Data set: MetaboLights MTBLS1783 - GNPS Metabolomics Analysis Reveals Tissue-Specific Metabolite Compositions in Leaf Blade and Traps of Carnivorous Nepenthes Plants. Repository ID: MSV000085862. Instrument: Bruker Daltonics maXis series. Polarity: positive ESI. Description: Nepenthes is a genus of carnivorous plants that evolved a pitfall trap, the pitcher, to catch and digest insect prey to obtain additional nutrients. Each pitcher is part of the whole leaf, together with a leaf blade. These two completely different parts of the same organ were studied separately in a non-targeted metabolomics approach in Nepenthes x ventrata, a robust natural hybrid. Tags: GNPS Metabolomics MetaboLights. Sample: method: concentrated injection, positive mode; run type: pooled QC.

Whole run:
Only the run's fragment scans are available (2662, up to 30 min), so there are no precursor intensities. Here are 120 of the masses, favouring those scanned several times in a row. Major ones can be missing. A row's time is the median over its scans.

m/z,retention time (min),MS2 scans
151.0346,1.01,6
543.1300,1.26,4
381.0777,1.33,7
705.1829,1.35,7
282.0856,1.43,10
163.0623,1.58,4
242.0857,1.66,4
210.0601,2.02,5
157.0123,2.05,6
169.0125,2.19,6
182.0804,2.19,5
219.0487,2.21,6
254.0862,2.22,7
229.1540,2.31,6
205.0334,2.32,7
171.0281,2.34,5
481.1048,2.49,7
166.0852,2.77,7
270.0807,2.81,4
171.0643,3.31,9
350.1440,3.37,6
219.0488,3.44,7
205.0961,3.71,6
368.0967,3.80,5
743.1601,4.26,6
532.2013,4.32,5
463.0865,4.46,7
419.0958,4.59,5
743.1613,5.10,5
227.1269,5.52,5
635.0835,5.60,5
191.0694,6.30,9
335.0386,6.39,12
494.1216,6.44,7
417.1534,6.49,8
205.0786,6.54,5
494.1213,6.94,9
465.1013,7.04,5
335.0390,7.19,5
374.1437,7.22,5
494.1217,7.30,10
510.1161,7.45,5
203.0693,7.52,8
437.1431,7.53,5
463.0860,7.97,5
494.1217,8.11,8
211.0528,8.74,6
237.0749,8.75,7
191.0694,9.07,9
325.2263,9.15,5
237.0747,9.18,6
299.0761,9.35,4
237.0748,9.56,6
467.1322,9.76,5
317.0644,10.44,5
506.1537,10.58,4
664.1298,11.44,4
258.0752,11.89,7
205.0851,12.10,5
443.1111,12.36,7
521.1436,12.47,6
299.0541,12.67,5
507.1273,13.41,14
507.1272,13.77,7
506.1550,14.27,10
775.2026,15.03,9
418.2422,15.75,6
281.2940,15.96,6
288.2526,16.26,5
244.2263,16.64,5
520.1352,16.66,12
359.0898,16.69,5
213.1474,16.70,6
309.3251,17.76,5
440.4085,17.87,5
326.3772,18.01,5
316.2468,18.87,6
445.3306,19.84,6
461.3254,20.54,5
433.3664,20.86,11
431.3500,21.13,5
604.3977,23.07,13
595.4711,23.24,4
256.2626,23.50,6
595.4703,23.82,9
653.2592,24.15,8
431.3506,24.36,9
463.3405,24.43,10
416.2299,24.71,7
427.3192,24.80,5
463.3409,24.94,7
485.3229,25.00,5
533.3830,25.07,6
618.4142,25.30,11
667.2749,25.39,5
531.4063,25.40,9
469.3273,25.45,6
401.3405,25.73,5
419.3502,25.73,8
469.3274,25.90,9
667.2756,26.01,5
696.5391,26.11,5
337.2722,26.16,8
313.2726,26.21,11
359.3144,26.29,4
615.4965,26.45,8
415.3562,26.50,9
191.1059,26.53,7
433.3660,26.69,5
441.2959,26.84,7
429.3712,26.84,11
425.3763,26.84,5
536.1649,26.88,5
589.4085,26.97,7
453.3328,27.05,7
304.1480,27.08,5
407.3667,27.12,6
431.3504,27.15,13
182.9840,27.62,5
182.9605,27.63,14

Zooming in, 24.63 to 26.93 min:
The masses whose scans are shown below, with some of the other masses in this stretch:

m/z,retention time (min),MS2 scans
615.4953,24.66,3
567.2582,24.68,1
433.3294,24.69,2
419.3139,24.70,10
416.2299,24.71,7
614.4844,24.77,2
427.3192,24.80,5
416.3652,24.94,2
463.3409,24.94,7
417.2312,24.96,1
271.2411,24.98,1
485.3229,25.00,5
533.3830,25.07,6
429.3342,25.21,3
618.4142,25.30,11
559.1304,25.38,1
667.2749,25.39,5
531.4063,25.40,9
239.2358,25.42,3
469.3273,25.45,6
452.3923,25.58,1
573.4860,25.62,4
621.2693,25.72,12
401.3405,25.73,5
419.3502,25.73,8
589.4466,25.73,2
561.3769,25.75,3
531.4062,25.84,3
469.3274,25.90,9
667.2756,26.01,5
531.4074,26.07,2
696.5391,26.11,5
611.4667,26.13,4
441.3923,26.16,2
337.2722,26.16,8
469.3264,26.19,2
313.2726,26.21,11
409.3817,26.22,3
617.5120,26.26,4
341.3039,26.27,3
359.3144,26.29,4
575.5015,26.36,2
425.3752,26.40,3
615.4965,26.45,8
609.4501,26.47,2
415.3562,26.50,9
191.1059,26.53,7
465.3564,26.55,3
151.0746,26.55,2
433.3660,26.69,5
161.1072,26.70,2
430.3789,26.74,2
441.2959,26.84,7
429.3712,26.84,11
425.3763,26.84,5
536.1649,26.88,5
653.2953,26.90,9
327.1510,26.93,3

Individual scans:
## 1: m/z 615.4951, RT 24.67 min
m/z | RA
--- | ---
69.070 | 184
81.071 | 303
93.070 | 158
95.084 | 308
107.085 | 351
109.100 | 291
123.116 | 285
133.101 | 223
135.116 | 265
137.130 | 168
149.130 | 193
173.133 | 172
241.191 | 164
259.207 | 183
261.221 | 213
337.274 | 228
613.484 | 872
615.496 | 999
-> Best ion formula, uncertain: C39H67O5+. (p = 0.59).
Peaks:
- 69.070 C5H9+
- 93.070 C7H9+
- 107.085 C8H11+
- 109.100 C8H13+
- 123.116 C9H15+
- 133.101 C10H13+
- 135.116 C10H15+
- 173.133 C13H17+
- 261.221 C18H29O+
- 337.274 C21H37O3+
- 615.496 precursor

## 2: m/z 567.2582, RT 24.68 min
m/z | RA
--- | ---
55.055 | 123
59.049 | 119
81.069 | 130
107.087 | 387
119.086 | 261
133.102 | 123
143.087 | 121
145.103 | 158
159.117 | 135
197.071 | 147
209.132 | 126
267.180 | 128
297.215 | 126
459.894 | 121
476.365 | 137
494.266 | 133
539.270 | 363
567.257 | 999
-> By mass alone: 159.117 C12H15+, 133.102 C10H13+, 119.086 C9H11+, 59.049 C3H7O+.

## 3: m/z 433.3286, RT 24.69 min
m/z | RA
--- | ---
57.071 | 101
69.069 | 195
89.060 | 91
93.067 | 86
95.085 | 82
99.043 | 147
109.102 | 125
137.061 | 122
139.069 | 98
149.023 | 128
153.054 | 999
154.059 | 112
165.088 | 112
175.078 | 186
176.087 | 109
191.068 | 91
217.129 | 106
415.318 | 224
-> The ion is C27H45O4+. A better scan would help confirm this. (p = 0.92).
Peaks:
- 95.085 C7H11+
- 99.043 C5H7O2+
- 109.102 C8H13+
- 149.023 C8H5O3+
- 153.054 C8H9O3+

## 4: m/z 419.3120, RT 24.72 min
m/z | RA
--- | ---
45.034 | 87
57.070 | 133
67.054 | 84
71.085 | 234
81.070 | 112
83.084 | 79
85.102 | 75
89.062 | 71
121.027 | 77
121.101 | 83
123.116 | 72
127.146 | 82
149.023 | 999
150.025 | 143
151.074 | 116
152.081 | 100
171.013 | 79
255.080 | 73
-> Best ion formula, uncertain: C24H44NaO4+.

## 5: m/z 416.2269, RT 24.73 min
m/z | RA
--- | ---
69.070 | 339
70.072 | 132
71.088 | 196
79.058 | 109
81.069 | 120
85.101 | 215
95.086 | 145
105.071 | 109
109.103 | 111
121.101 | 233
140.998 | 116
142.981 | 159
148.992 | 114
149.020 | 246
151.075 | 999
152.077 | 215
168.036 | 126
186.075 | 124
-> Best ion formula, uncertain: C20H34NO8+. (p = 0.61).
Peaks:
- 69.070 C5H9+
- 81.069 C6H9+
- 85.101 C6H13+
- 105.071 C8H9+
- 121.101 C9H13+
- 151.075 C9H11O2+

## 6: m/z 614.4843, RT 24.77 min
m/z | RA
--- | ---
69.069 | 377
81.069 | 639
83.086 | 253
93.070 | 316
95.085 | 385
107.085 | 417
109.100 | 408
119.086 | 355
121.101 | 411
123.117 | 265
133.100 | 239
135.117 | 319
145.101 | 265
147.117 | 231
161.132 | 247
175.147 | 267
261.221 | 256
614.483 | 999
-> Best ion formula, uncertain: C39H65O5+.

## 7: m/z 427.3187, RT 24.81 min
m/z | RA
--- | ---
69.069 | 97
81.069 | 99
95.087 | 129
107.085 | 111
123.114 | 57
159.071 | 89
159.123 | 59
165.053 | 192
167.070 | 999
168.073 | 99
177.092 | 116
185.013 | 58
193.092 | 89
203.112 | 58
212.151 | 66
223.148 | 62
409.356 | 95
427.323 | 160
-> C28H43O3+; most likely C28H42O3 as [M+H]+. No structure assigned. (p = 0.76). Class: Prenol lipids.
Peaks:
- 69.069 C5H9+
- 107.085 C8H11+
- 167.070 C9H11O3+
- 223.148 C17H19+
Ranked candidates for C28H42O3 [M+H]+:
- CC(C)=CCCC(C)=CCCC(C)=CCCC1(C)CCc2c(C)c(C)c(O)c(O)c2O1, p=0.14
- CC(C)=CCCC(C)=CCCC(C)=CCCC1(C)CCc2c(C)c(OO)cc(C)c2O1, p=0.13
- CC(C)=CCCC(C)=CCCC(C)=CCCC1(C)CCc2cc(OO)c(C)c(C)c2O1, p=0.11
- not listed, p=0.62

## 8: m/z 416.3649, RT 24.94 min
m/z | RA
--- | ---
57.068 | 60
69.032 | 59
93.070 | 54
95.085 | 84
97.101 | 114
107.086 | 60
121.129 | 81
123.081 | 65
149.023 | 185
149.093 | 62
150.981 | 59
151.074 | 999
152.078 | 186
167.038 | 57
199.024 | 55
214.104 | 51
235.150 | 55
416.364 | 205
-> By mass alone: 123.081 C8H11O+, 107.086 C8H11+, 97.101 C7H13+, 95.085 C7H11+, 93.070 C7H9+.

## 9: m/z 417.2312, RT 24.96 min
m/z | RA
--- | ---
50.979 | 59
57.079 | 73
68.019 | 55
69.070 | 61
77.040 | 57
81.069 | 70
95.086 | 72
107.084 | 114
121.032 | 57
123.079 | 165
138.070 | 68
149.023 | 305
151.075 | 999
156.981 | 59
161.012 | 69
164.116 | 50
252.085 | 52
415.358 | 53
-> By mass alone: 95.086 C7H11+, 69.070 C5H9+.

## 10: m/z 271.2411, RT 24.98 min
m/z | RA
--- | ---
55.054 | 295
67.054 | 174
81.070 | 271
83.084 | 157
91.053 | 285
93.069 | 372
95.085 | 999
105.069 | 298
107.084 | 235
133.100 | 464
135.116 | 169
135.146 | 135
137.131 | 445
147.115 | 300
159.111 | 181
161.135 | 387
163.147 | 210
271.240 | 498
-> The ion is C20H31+.

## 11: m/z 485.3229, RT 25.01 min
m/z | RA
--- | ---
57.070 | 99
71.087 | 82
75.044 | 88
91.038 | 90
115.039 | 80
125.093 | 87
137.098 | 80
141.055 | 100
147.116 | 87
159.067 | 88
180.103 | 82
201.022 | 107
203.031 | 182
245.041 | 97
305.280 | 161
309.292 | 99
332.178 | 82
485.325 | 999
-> The ion is C28H46NaO5+. Another ion of the same compound would help confirm this.

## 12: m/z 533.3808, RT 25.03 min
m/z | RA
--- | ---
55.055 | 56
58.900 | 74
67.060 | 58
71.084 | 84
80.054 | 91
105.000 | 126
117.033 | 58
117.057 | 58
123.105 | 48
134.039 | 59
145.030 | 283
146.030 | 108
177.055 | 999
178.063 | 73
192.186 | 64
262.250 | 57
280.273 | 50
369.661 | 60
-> Best ion formula, uncertain: C32H53O6+. A better scan would help confirm this. (p = 0.79).
Peaks:
- 55.055 C4H7+
- 117.033 C8H5O+
- 177.055 C10H9O3+
Ranked candidates for C32H52O6 [M+H]+:
- COc1cc(C=CC(=O)OCCCCCCCCCCCCCCCCCCCCCC(=O)O)ccc1O, p=0.28
- not listed, p=0.72

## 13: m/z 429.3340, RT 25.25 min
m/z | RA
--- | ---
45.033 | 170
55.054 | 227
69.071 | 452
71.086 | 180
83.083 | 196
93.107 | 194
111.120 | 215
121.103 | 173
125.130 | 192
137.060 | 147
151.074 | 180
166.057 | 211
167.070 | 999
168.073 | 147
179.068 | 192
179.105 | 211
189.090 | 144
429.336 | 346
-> The ion is C28H45O3+. A better scan would help confirm this.

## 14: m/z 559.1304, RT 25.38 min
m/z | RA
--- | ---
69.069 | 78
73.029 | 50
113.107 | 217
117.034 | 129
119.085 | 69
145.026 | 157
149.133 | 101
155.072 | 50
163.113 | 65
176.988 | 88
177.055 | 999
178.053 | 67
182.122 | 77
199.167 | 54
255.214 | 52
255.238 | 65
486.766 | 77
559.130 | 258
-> Formula C22H19FN8O9 ([M+H]+), rings plus double bonds: 17. No structure assigned.
Peaks:
- 69.069 C5H9+
- 73.029 C3H5O2+
- 113.107 C6H13N2+
- 119.085 C9H11+
- 178.053 C7H5FN5+
- 559.130 precursor

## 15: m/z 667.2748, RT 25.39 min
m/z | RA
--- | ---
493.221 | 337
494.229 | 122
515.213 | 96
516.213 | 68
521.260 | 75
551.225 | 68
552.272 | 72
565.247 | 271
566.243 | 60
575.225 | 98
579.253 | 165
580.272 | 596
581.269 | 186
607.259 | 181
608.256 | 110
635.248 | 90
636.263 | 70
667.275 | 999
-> Best ion formula, uncertain: C37H39N4O8+. This spectrum alone may not be enough to confirm it.

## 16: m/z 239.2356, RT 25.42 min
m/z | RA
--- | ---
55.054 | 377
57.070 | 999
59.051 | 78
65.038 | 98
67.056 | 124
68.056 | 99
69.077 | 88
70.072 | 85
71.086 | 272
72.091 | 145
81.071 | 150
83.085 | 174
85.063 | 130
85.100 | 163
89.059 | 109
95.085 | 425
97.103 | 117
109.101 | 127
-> The ion is C16H31O+. (p = 0.98). Class: Fatty Acyls. A better scan would help confirm this.
Peaks:
- 55.054 C4H7+
- 57.070 C4H9+
- 65.038 C5H5+
- 71.086 C5H11+
- 81.071 C6H9+
- 83.085 C6H11+
- 95.085 C7H11+
- 109.101 C8H13+
Ranked candidates for C16H32O2 [M+H-H2O]+:
- Palmitic acid, CCCCCCCCCCCCCCCC(=O)O, p=0.12
- CCCCCCCCCCCC(=O)CCC(C)O (in silico), p=0.06
- 1-hydroxyhexadecan-4-one, CCCCCCCCCCCCC(=O)CCCO, p=0.06
- 1-hydroxyhexadecan-5-one, CCCCCCCCCCCC(=O)CCCCO, p=0.05
- CCCCCCCCCCCCC(=O)CC(C)O (in silico), p=0.03
- not listed, p=0.68

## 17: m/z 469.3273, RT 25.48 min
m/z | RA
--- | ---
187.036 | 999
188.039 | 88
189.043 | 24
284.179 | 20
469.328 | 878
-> Best ion formula, uncertain: C30H45O4+. A better scan would help confirm this. Much of the strong signal is not assigned to this ion.

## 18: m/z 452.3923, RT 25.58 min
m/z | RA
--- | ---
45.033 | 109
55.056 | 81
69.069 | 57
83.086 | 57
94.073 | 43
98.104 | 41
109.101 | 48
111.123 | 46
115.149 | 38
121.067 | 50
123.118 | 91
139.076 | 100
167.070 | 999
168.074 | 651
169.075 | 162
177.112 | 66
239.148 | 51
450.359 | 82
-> By mass alone: 83.086 C6H11+, 45.033 C2H5O+.

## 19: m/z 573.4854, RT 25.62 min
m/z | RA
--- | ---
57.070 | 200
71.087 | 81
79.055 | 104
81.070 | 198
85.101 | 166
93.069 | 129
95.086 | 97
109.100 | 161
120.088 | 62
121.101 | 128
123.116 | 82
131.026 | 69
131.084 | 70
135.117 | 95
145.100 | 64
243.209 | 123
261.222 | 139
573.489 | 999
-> The ion is C37H65O4+. A better scan would help confirm this.

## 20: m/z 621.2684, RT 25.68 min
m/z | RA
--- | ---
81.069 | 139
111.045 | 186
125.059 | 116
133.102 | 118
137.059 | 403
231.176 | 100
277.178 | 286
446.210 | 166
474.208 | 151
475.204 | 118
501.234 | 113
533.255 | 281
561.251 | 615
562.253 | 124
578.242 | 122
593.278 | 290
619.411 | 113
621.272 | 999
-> By mass alone: 125.059 C7H9O2+, 81.069 C6H9+.

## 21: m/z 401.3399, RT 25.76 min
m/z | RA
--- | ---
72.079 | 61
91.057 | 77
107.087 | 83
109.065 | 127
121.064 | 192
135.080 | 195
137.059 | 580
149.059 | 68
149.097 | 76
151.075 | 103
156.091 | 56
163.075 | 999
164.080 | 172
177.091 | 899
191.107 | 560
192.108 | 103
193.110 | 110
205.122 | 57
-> The ion is C27H45O2+. (p = 0.99).
Peaks:
- 109.065 C7H9O+
- 121.064 C8H9O+
- 135.080 C9H11O+
- 137.059 C8H9O2+
- 149.059 C9H9O2+
- 151.075 C9H11O2+
- 163.075 C10H11O2+
- 177.091 C11H13O2+
- 191.107 C12H15O2+
- 205.122 C13H17O2+

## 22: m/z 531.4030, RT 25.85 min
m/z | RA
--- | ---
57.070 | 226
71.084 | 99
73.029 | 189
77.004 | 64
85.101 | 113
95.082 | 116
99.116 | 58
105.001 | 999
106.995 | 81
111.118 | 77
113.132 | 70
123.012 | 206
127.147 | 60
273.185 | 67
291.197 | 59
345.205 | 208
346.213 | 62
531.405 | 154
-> C30H59O5S+; most likely C30H58O5S as [M+H]+. No structure assigned. (p = 0.93). Class: Carboxylic acids and derivatives.
Peaks:
- 57.070 C4H9+
- 73.029 C3H5O2+
- 85.101 C6H13+
- 105.001 C3H5O2S+
- 113.132 C8H17+
- 273.185 C18H25O2+
- 531.405 precursor

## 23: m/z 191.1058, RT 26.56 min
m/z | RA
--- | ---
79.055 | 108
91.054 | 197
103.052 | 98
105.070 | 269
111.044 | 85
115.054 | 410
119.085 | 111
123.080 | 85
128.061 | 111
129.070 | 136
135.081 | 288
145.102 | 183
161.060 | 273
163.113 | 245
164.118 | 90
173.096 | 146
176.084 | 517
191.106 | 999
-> The ion is C12H15O2+. (p = 0.99).
Peaks:
- 91.054 C7H7+
- 105.070 C8H9+ (loss of C4H6O2)
- 111.044 C6H7O2+ (loss of C6H8)
- 115.054 C9H7+ (loss of C3H8O2)
- 119.085 C9H11+ (loss of C3H4O2)
- 123.080 C8H11O+ (loss of C4H4O)
- 128.061 C10H8+•
- 129.070 C10H9+ (loss of C2H6O2)
- 135.081 C9H11O+ (loss of C3H4O)
- 145.102 C11H13+ (loss of CH2O2)
- 161.060 C10H9O2+ (loss of C2H6)
- 173.096 C12H13O+ (loss of H2O)
- 191.106 precursor

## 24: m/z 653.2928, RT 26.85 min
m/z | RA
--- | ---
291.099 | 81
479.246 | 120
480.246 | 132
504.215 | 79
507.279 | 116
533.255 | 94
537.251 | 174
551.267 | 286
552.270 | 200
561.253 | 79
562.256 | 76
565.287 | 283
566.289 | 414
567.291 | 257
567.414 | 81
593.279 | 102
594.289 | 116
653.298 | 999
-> Best ion formula, uncertain: C37H41N4O7+. A better scan would help confirm this. (p = 0.70).
Peaks:
- 291.099 C17H13N3O2+•
- 479.246 C35H31N2+
- 566.289 C36H40NO5+ (loss of CHN3O2)
- 653.298 precursor

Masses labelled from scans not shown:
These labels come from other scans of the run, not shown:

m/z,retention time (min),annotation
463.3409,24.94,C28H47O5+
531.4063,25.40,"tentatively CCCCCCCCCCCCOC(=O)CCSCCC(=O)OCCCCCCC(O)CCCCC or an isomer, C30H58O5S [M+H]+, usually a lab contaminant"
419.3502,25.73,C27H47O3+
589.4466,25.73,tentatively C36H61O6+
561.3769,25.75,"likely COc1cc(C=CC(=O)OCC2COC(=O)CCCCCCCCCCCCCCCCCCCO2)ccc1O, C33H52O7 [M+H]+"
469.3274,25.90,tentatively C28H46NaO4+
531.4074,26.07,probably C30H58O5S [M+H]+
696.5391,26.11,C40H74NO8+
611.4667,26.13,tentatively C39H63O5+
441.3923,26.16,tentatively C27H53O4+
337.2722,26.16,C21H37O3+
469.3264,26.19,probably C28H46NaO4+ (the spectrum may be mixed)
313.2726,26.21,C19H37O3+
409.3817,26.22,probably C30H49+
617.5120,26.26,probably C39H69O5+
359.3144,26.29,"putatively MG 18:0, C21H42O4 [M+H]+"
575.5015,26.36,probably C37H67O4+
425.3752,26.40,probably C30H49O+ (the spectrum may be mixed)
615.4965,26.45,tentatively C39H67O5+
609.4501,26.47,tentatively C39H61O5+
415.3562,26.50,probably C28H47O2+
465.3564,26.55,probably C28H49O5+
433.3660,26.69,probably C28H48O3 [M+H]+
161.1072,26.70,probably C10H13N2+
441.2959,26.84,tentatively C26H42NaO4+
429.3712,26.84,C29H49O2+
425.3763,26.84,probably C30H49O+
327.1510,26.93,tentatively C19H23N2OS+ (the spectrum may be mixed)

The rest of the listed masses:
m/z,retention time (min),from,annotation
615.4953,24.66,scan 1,tentatively C39H67O5+
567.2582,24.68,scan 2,not assigned
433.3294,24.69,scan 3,probably C27H45O4+
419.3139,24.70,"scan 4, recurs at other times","tentatively C24H44NaO4+ (perhaps background, or a peak's tail)"
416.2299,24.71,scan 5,tentatively C20H34NO8+
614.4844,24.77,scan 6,perhaps an isotope peak of C39H65O5+
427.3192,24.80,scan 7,probably C28H42O3 [M+H]+
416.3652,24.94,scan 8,not assigned
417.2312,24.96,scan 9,not assigned
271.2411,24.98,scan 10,probably C20H31+
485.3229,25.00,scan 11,probably C28H46NaO5+
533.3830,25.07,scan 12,tentatively C32H53O6+
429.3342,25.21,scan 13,probably C28H45O3+
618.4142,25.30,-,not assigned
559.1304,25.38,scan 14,probably C22H19FN8O9 [M+H]+
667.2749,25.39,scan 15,tentatively C37H39N4O8+
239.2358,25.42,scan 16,probably C16H31O+
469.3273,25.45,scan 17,tentatively C30H45O4+ (the spectrum may be mixed)
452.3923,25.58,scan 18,not assigned
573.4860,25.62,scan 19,probably C37H65O4+
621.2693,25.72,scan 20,not assigned
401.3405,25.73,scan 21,C27H45O2+
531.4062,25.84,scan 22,probably C30H58O5S [M+H]+
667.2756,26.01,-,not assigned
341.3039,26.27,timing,probably [M+H-H2O]+ of the molecule that gives 359.3144 (putatively MG 18:0)
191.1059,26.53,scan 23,C12H15O2+
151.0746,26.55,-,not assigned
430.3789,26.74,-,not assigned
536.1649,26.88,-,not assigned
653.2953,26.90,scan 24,tentatively C37H41N4O7+

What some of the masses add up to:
- At 26.29 min, 2 masses probably come from one molecule, putatively MG 18:0 (C21H42O4): 359.3144 [M+H]+ and 341.3039 [M+H-H2O]+.